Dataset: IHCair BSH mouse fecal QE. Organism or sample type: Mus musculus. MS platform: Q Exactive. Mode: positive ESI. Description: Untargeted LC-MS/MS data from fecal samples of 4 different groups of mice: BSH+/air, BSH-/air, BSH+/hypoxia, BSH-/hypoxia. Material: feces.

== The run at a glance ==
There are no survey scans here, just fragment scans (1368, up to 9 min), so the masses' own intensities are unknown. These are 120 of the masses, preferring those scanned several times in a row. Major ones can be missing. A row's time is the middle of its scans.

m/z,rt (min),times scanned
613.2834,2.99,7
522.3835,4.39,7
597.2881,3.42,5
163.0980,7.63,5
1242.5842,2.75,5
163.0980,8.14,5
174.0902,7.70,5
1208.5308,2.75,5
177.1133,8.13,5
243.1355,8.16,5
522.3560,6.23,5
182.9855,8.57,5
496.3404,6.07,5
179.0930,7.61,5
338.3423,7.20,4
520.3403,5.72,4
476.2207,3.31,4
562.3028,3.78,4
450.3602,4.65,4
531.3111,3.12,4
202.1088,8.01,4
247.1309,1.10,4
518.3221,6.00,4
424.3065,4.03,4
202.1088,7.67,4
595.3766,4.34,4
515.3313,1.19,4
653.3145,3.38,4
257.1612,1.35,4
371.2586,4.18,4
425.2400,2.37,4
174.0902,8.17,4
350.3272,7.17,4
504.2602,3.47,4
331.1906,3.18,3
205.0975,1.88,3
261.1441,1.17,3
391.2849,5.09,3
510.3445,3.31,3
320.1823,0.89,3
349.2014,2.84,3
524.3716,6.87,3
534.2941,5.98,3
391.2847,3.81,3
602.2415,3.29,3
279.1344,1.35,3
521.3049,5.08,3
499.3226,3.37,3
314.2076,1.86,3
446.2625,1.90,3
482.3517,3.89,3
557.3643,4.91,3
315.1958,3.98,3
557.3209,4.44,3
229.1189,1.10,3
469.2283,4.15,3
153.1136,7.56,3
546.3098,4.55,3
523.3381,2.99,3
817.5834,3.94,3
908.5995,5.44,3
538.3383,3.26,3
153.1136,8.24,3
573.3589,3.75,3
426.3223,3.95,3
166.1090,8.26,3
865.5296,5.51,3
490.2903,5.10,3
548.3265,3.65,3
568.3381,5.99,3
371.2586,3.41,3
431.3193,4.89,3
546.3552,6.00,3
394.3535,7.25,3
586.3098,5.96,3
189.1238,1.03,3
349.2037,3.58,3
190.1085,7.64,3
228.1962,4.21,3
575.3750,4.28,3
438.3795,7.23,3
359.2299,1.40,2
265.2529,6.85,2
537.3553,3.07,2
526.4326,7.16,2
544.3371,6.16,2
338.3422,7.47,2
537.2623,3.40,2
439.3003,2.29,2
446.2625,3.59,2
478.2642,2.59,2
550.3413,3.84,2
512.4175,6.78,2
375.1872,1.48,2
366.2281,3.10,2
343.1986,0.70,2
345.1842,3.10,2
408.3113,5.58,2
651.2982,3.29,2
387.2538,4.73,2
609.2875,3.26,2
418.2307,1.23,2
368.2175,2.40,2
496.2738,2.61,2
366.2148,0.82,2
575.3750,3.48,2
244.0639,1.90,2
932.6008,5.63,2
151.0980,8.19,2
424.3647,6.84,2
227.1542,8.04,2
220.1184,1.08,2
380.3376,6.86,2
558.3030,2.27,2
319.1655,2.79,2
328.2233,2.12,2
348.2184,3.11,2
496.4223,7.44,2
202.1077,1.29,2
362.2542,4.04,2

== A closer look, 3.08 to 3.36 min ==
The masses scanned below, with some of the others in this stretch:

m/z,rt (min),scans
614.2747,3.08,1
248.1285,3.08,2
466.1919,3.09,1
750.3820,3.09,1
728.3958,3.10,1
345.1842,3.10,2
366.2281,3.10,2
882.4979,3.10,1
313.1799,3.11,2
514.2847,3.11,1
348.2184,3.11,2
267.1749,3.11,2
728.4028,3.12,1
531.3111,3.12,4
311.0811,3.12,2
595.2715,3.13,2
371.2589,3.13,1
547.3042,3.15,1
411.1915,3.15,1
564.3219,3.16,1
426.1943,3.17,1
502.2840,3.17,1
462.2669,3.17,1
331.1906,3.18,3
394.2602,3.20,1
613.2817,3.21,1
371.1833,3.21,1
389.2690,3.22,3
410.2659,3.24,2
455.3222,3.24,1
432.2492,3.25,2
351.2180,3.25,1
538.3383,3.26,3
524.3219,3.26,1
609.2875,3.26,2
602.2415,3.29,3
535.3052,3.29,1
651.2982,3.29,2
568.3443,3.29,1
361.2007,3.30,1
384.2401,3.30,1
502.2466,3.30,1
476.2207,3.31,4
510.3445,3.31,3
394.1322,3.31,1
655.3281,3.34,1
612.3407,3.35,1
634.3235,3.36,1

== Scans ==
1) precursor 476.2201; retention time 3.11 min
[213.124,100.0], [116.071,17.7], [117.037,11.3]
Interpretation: Ion formula probably C24H34N3O5S+. (p = 0.84). Class: Polypeptides.
Assigned peaks:
m/z 213.124 C10H17N2O3+
m/z 117.037 C5H9OS+
m/z 116.071 C5H10NO2+

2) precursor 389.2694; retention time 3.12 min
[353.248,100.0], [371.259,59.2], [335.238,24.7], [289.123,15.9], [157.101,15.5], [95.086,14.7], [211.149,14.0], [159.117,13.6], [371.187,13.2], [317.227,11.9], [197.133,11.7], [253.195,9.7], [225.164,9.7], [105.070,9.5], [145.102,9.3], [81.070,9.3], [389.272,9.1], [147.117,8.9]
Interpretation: The ion is C24H37O4+. (p = 1.00). Class: Steroids and steroid derivatives.
Assigned peaks:
m/z 389.272 C24H37O4+ precursor
m/z 371.259 C24H35O3+ (loss of H2O)
m/z 353.248 C24H33O2+ (loss of 2 H2O)
m/z 335.238 C24H31O+ (loss of 3 H2O)
m/z 317.227 C24H29+
m/z 253.195 C19H25+ (loss of C5H12O4)
m/z 225.164 C17H21+ (loss of C7H16O4)
m/z 211.149 C16H19+ (loss of C8H18O4)
m/z 197.133 C15H17+ (loss of C9H20O4)
m/z 159.117 C12H15+
m/z 157.101 C12H13+
m/z 147.117 C11H15+
m/z 145.102 C11H13+
m/z 105.070 C8H9+
m/z 95.086 C7H11+
m/z 81.070 C6H9+

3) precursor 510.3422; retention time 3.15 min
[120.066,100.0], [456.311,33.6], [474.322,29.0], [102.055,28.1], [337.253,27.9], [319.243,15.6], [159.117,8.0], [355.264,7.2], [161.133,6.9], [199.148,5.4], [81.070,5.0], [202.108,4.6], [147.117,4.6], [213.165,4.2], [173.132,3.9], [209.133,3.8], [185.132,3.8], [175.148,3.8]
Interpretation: Ion C28H48NO7+, likely [M+H]+ of C28H47NO7; structure open. (p = 0.95). Class: Steroids and steroid derivatives.
Assigned peaks:
m/z 474.322 C28H44NO5+ (loss of 2 H2O)
m/z 456.311 C28H42NO4+ (loss of 3 H2O)
m/z 213.165 C16H21+
m/z 202.108 C9H16NO4+
m/z 199.148 C15H19+
m/z 161.133 C12H17+
m/z 159.117 C12H15+
m/z 147.117 C11H15+
m/z 120.066 C4H10NO3+
m/z 102.055 C4H8NO2+
m/z 81.070 C6H9+
Candidates for C28H47NO7 [M+H]+, with the chance of each:
Thr-bMCA, CC(O)C(NC(=O)CCC(C)C1CCC2C3C(O)C(O)C4CC(O)CCC4(C)C3CCC12C)C(=O)O (in silico), p=4%
Thr-CA, CC(O)C(NC(=O)CCC(C)C1CCC2C3C(O)CC4CC(O)CCC4(C)C3CC(O)C12C)C(=O)O, p=3%
CC(CCC(=O)NC(CCO)C(=O)O)C1CCC2C3C(O)C(O)C4CC(O)CCC4(C)C3CCC12C (in silico), p=3%
not listed, p=90%

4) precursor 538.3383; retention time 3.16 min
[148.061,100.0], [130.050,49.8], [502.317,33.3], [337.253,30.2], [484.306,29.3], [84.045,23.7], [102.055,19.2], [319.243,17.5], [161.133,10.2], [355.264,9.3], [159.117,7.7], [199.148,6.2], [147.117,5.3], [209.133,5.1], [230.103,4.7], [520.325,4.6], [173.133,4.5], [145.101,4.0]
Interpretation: Ion C29H48NO8+, likely [M+H]+ of C29H47NO8; structure open. (p = 0.96). Class: Steroids and steroid derivatives.
Assigned peaks:
m/z 520.325 C29H46NO7+ (loss of H2O)
m/z 502.317 C29H44NO6+ (loss of 2 H2O)
m/z 484.306 C29H42NO5+ (loss of 3 H2O)
m/z 355.264 C24H35O2+ (loss of C5H13NO6)
m/z 230.103 C10H16NO5+
m/z 209.133 C16H17+
m/z 199.148 C15H19+
m/z 173.133 C13H17+
m/z 161.133 C12H17+
m/z 159.117 C12H15+
m/z 148.061 C5H10NO4+
m/z 147.117 C11H15+
m/z 145.101 C11H13+
m/z 130.050 C5H8NO3+
m/z 102.055 C4H8NO2+
m/z 84.045 C4H6NO+

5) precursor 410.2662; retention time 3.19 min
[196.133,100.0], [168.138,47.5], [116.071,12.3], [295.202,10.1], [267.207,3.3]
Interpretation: Ion C21H36N3O5+, likely [M+H]+ of C21H35N3O5; structure open. (p = 0.99). Class: Carboxylic acids and derivatives.
Assigned peaks:
m/z 295.202 C16H27N2O3+ (loss of C5H9NO2)
m/z 196.133 C11H18NO2+
m/z 168.138 C10H18NO+
m/z 116.071 C5H10NO2+

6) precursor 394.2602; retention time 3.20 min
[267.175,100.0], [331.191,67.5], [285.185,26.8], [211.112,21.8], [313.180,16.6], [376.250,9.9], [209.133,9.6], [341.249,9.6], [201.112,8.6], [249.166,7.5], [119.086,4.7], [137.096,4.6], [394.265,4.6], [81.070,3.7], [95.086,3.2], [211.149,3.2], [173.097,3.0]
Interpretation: The ion is C22H36NO5+. (p = 0.96).
Assigned peaks:
m/z 376.250 C22H34NO4+ (loss of H2O)
m/z 331.191 C20H27O4+
m/z 313.180 C20H25O3+
m/z 285.185 C19H25O2+
m/z 267.175 C19H23O+
m/z 211.112 C15H15O+
m/z 209.133 C16H17+
m/z 201.112 C10H17O4+ (loss of C12H19NO)
m/z 137.096 C9H13O+
m/z 119.086 C9H11+

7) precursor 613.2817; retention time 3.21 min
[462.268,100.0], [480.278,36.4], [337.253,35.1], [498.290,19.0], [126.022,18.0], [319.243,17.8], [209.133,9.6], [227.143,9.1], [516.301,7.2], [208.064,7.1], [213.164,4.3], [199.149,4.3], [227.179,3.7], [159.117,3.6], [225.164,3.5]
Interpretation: The ion is C26H49N2O10S2+. (p = 0.99). Class: Steroids and steroid derivatives.
Assigned peaks:
m/z 516.301 C26H46NO7S+ (loss of H3NO3S)
m/z 498.290 C23H48NO6S2+ (loss of C3HNO4)
m/z 227.143 C16H19O+
m/z 213.164 C16H21+
m/z 208.064 C7H14NO4S+
m/z 199.149 C15H19+
m/z 126.022 C2H8NO3S+

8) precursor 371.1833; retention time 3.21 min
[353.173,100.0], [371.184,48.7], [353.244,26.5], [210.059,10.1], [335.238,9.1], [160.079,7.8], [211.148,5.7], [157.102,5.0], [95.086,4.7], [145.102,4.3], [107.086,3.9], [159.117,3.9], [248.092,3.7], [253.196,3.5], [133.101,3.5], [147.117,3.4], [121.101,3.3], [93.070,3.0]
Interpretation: Ion C20H28NaO5+, likely [M+Na]+ of C20H28O5; structure open. (p = 0.92).
Assigned peaks:
m/z 371.184 C20H28NaO5+ precursor
m/z 353.173 C20H26NaO4+ (loss of H2O)
m/z 211.148 C16H19+ (loss of C4H9NaO5)
m/z 157.102 C12H13+
m/z 145.102 C11H13+
m/z 95.086 C7H11+

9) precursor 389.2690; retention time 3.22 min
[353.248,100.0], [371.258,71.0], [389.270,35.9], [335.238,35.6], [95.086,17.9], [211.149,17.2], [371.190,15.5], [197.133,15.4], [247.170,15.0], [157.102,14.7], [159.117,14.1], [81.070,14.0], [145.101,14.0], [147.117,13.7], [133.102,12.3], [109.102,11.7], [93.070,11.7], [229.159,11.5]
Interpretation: The ion is C24H37O4+. (p = 1.00). Class: Steroids and steroid derivatives.
Assigned peaks:
m/z 389.270 C24H37O4+ precursor
m/z 371.258 C24H35O3+ (loss of H2O)
m/z 353.248 C24H33O2+ (loss of 2 H2O)
m/z 335.238 C24H31O+ (loss of 3 H2O)
m/z 247.170 C16H23O2+ (loss of C8H14O2)
m/z 229.159 C16H21O+ (loss of C8H16O3)
m/z 211.149 C16H19+ (loss of C8H18O4)
m/z 197.133 C15H17+ (loss of C9H20O4)
m/z 159.117 C12H15+
m/z 157.102 C12H13+
m/z 147.117 C11H15+
m/z 145.101 C11H13+
m/z 133.102 C10H13+
m/z 109.102 C8H13+
m/z 95.086 C7H11+
m/z 93.070 C7H9+
m/z 81.070 C6H9+

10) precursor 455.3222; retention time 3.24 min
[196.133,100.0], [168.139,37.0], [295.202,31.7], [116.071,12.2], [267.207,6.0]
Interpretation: By mass alone: 168.139 C10H18NO+, 116.071 C5H10NO2+. Tentative formulas, best first: C23H43N4O5+ 0.14.

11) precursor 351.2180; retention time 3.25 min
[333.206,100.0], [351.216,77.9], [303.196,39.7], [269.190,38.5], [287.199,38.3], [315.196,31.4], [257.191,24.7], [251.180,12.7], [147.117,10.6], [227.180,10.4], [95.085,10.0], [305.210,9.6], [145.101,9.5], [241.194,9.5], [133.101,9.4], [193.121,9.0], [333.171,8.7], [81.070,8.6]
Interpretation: Ion C20H31O5+, likely [M+H]+ of C20H30O5; structure open. (p = 0.88).
Assigned peaks:
m/z 351.216 C20H31O5+ precursor
m/z 333.206 C20H29O4+ (loss of H2O)
m/z 315.196 C20H27O3+ (loss of 2 H2O)
m/z 305.210 C19H29O3+ (loss of CH2O2)
m/z 303.196 C19H27O3+ (loss of CH4O2)
m/z 269.190 C19H25O+
m/z 257.191 C18H25O+ (loss of C2H6O4)
m/z 251.180 C19H23+
m/z 227.180 C17H23+ (loss of C3H8O5)
m/z 147.117 C11H15+
m/z 145.101 C11H13+
m/z 133.101 C10H13+
m/z 95.085 C7H11+
m/z 81.070 C6H9+

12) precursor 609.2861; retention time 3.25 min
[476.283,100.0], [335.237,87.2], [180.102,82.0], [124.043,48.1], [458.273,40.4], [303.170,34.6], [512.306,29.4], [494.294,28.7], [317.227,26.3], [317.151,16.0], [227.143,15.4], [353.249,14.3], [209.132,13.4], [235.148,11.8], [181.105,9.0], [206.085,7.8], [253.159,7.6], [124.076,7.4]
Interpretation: Ion C27H49N2O9S2+, likely [M+NH4]+ of C27H45NO9S2; structure open. (p = 0.77).
Assigned peaks:
m/z 512.306 C27H46NO6S+ (loss of H3NO3S)
m/z 353.249 C24H33O2+
m/z 317.151 C17H21N2O4+
m/z 303.170 C17H23N2O3+
m/z 227.143 C16H19O+
m/z 206.085 C8H16NO3S+
m/z 180.102 C10H14NO2+
m/z 124.076 C7H10NO+
m/z 124.043 C3H10NO2S+
Candidates for C27H45NO9S2 [M+NH4]+, with the chance of each:
CC(CCC(=O)NCCS(C)(=O)=O)C1CCC2C3C(=O)CC4CC(OS(=O)(=O)O)CCC4(C)C3CC(O)C12C (in silico), p=15%
not listed, p=85%

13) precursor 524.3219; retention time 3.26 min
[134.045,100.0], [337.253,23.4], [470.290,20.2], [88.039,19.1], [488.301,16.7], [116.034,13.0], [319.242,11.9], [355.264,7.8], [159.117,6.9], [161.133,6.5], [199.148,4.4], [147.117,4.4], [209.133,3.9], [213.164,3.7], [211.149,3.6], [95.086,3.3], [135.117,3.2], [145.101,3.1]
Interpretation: Ion C28H46NO8+, likely [M+H]+ of C28H45NO8; structure open. (p = 0.99). Class: Steroids and steroid derivatives.
Assigned peaks:
m/z 488.301 C28H42NO6+ (loss of 2 H2O)
m/z 470.290 C28H40NO5+ (loss of 3 H2O)
m/z 355.264 C24H35O2+ (loss of C4H11NO6)
m/z 199.148 C15H19+
m/z 161.133 C12H17+
m/z 159.117 C12H15+
m/z 147.117 C11H15+
m/z 134.045 C4H8NO4+
m/z 116.034 C4H6NO3+
m/z 88.039 C3H6NO2+

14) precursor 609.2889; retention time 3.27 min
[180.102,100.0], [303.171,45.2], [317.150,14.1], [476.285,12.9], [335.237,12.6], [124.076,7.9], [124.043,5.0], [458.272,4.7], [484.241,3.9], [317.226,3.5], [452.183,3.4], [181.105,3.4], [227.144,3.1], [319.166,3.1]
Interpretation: Ion C27H49N2O9S2+, likely [M+NH4]+ of C27H45NO9S2; structure open. This scan alone may not settle the call. (p = 0.73).
Assigned peaks:
m/z 476.285 C23H42NO9+ (loss of C4H7NS2)
m/z 317.150 C17H21N2O4+
m/z 303.171 C17H23N2O3+
m/z 180.102 C10H14NO2+
m/z 124.076 C7H10NO+
m/z 124.043 C3H10NO2S+
Candidates for C27H45NO9S2 [M+NH4]+, with the chance of each:
CC(CCC(=O)NCCS(C)(=O)=O)C1CCC2C3C(=O)CC4CC(OS(=O)(=O)O)CCC4(C)C3CC(O)C12C (in silico), p=10%
not listed, p=90%

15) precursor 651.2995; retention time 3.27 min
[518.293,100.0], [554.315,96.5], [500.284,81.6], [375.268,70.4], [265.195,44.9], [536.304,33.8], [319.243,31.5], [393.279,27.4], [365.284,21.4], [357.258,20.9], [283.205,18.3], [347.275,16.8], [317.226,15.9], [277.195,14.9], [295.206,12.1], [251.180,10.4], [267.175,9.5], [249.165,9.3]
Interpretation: Unknown.

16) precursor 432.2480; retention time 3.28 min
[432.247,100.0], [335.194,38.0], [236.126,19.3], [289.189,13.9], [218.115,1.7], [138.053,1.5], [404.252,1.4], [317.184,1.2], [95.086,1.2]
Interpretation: Elutes with scan 5, and together they fit one molecule, C21H35N3O5, as [M+H]+ there and [M+Na]+ here. So this ion is probably C21H35N3NaO5+.
Assigned peaks:
m/z 432.247 C21H35N3NaO5+ precursor
m/z 335.194 C16H28N2NaO4+ (loss of C5H7NO)
m/z 289.189 C15H26N2NaO2+ (loss of C6H9NO3)
m/z 236.126 C11H19NNaO3+ (loss of C10H16N2O2)
m/z 218.115 C11H17NNaO2+

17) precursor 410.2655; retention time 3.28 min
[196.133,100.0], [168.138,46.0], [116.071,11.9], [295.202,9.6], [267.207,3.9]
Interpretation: Ion C21H36N3O5+, likely [M+H]+ of C21H35N3O5; structure open. (p = 0.99). Class: Carboxylic acids and derivatives.
Assigned peaks:
m/z 295.202 C16H27N2O3+ (loss of C5H9NO2)
m/z 196.133 C11H18NO2+
m/z 168.138 C10H18NO+
m/z 116.071 C5H10NO2+

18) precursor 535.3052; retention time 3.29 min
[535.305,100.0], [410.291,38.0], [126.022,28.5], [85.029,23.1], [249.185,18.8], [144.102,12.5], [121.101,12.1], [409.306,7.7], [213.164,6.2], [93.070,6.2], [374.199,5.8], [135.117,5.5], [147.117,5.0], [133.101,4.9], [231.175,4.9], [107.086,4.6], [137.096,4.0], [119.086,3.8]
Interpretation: Ion C25H47N2O8S+, likely [M+H]+ of C25H46N2O8S; structure open. (p = 0.82).
Assigned peaks:
m/z 535.305 C25H47N2O8S+ precursor
m/z 410.291 C23H40NO5+ (loss of C2H7NO3S)
m/z 409.306 C23H41N2O4+ (loss of C2H6O4S)
m/z 374.199 C18H32NO5S+ (loss of C7H15NO3)
m/z 249.185 C16H25O2+
m/z 231.175 C16H23O+
m/z 213.164 C16H21+
m/z 147.117 C11H15+
m/z 144.102 C7H14NO2+
m/z 137.096 C9H13O+
m/z 135.117 C10H15+
m/z 133.101 C10H13+
m/z 126.022 C2H8NO3S+
m/z 121.101 C9H13+
m/z 119.086 C9H11+
m/z 107.086 C8H11+
m/z 93.070 C7H9+
m/z 85.029 C4H5O2+
Candidates for C25H46N2O8S [M+H]+, with the chance of each:
C[N+](C)(C)CC(CC(=O)[O-])OC(=O)CCCCCCCC=CCCCCCC(=O)NCCS(=O)(=O)O (in silico), p=18%
not listed, p=82%

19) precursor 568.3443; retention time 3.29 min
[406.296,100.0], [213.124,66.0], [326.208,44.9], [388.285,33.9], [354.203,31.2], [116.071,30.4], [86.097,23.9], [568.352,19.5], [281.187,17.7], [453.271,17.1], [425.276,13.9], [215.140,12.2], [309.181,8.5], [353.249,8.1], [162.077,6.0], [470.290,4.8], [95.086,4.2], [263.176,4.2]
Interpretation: By mass alone: 116.071 C5H10NO2+, 86.097 C5H12N+.

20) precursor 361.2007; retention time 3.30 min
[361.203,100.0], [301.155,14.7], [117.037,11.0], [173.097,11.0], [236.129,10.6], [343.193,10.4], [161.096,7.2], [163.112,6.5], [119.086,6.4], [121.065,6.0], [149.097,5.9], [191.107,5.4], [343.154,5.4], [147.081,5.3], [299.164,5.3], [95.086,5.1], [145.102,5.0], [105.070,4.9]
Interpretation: Ion C21H29O5+, likely [M+H]+ of C21H28O5; structure open. (p = 0.78).
Assigned peaks:
m/z 361.203 C21H29O5+ precursor
m/z 299.164 C19H23O3+ (loss of C2H6O2)
m/z 191.107 C12H15O2+ (loss of C9H14O3)
m/z 173.097 C12H13O+ (loss of C9H16O4)
m/z 163.112 C11H15O+ (loss of C10H14O4)
m/z 161.096 C11H13O+
m/z 149.097 C10H13O+
m/z 147.081 C10H11O+
m/z 145.102 C11H13+
m/z 121.065 C8H9O+
m/z 119.086 C9H11+
m/z 105.070 C8H9+
m/z 95.086 C7H11+

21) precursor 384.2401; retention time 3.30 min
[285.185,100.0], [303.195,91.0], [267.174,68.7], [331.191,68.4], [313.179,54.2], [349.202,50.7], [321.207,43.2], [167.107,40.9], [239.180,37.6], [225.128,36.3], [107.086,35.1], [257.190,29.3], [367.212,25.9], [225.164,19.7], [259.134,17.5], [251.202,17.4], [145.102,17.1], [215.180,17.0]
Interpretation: Ion C20H34NO6+, likely [M+NH4]+ of C20H30O6; structure open. (p = 0.97).
Assigned peaks:
m/z 367.212 C20H31O6+ (loss of NH3)
m/z 349.202 C20H29O5+ (loss of H2O + NH3)
m/z 331.191 C20H27O4+ (loss of 2 H2O + NH3)
m/z 321.207 C19H29O4+ (loss of CH5NO2)
m/z 313.179 C20H25O3+
m/z 303.195 C19H27O3+
m/z 285.185 C19H25O2+
m/z 267.174 C19H23O+
m/z 257.190 C18H25O+
m/z 251.202 C16H27O2+ (loss of C4H7NO4)
m/z 239.180 C18H23+
m/z 225.164 C17H21+
m/z 215.180 C16H23+ (loss of C4H11NO6)
m/z 167.107 C10H15O2+
m/z 145.102 C11H13+
m/z 107.086 C8H11+

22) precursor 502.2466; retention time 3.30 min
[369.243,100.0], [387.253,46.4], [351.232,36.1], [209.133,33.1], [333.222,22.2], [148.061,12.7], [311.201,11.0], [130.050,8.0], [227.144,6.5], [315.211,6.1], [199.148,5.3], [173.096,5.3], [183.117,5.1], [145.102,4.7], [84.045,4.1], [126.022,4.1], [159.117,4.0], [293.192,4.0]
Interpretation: Ion C24H40NO8S+, likely [M+NH4]+ of C24H36O8S; structure open.

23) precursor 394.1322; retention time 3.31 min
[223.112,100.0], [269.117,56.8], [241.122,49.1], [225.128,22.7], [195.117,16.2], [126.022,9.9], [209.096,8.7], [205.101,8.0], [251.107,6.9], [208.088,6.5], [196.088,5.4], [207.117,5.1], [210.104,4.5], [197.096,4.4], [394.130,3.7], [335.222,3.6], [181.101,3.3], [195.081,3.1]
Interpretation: Tentative formulas, best first: C19H24NO6S+ 0.81; C22H21ClN3O2+ 0.16. Under C19H24NO6S+: fragments: 269.117 C17H17O3+, 251.107 C17H15O2+, 241.122 C16H17O2+, 225.128 C16H17O+, 223.112 C16H15O+, 209.096 C15H13O+, 207.117 C16H15+, 205.101 C16H13+, 197.096 C14H13O+, 195.117 C15H15+, 126.022 C2H8NO3S+.

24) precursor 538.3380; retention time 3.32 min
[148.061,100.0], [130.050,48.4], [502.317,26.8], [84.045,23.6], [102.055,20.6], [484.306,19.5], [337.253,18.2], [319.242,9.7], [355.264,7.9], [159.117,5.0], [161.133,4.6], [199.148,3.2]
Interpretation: Ion C29H48NO8+, likely [M+H]+ of C29H47NO8; structure open. (p = 0.96). Class: Steroids and steroid derivatives.
Assigned peaks:
m/z 502.317 C29H44NO6+ (loss of 2 H2O)
m/z 484.306 C29H42NO5+ (loss of 3 H2O)
m/z 355.264 C24H35O2+ (loss of C5H13NO6)
m/z 161.133 C12H17+
m/z 159.117 C12H15+
m/z 148.061 C5H10NO4+
m/z 130.050 C5H8NO3+
m/z 102.055 C4H8NO2+
m/z 84.045 C4H6NO+

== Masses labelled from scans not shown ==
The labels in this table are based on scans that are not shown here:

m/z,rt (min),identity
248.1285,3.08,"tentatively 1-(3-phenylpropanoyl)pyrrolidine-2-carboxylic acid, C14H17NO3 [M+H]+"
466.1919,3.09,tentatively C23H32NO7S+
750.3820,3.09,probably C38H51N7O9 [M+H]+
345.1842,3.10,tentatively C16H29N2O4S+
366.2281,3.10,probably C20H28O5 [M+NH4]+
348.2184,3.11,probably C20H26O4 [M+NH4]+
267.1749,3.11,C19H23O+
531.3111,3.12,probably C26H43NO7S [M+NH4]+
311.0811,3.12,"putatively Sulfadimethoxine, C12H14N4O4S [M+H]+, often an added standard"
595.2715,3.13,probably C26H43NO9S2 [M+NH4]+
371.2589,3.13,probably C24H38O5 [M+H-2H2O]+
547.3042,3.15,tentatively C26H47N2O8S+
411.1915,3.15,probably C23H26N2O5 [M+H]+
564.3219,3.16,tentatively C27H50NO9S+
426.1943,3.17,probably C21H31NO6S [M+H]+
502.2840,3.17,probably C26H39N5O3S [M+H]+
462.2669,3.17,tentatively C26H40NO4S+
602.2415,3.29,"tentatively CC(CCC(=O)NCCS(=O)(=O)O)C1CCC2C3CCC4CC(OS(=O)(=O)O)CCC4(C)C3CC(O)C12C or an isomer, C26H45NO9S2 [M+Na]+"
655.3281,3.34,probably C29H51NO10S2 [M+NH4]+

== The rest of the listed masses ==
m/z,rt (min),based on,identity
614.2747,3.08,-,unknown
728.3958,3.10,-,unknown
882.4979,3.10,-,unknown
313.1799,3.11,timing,probably [M+H-2H2O]+ of the molecule that gives 366.2281 (C20H28O5)
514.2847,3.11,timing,probably [M+H]+ of the molecule that gives 531.3111 (C26H43NO7S)
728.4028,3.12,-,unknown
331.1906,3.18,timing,probably [M+H-H2O]+ of the molecule that gives 366.2281 (C20H28O5)
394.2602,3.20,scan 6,C22H36NO5+
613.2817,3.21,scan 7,C26H49N2O10S2+
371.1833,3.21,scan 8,probably C20H28O5 [M+Na]+
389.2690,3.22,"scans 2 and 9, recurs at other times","C24H37O4+ (perhaps background, or a peak's tail)"
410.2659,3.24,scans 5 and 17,probably C21H35N3O5 [M+H]+
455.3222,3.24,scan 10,unknown
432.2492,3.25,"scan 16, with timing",probably [M+Na]+ of the molecule that gives 410.2659 (C21H35N3O5)
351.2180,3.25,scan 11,probably C20H30O5 [M+H]+
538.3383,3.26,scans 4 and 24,probably C29H47NO8 [M+H]+
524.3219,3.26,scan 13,probably C28H45NO8 [M+H]+
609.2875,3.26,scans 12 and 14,probably C27H45NO9S2 [M+NH4]+
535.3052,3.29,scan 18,probably C25H46N2O8S [M+H]+
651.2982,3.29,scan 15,unknown
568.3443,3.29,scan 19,unknown
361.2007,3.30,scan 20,probably C21H28O5 [M+H]+
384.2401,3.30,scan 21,probably C20H30O6 [M+NH4]+
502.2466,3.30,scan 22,probably C24H36O8S [M+NH4]+
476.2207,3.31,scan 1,tentatively C24H34N3O5S+
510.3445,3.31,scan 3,probably C28H47NO7 [M+H]+
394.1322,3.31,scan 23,unknown
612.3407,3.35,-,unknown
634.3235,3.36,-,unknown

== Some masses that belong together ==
- At 3.10 min, 3 masses probably come from one molecule, C20H28O5: 366.2281 [M+NH4]+, 331.1906 [M+H-H2O]+ and 313.1799 [M+H-2H2O]+.
- At 3.12 min, 2 masses probably come from one molecule, C26H43NO7S: 531.3111 [M+NH4]+ and 514.2847 [M+H]+.
- At 3.24 min, 2 masses probably come from one molecule, C21H35N3O5: 410.2659 [M+H]+ and 432.2492 [M+Na]+.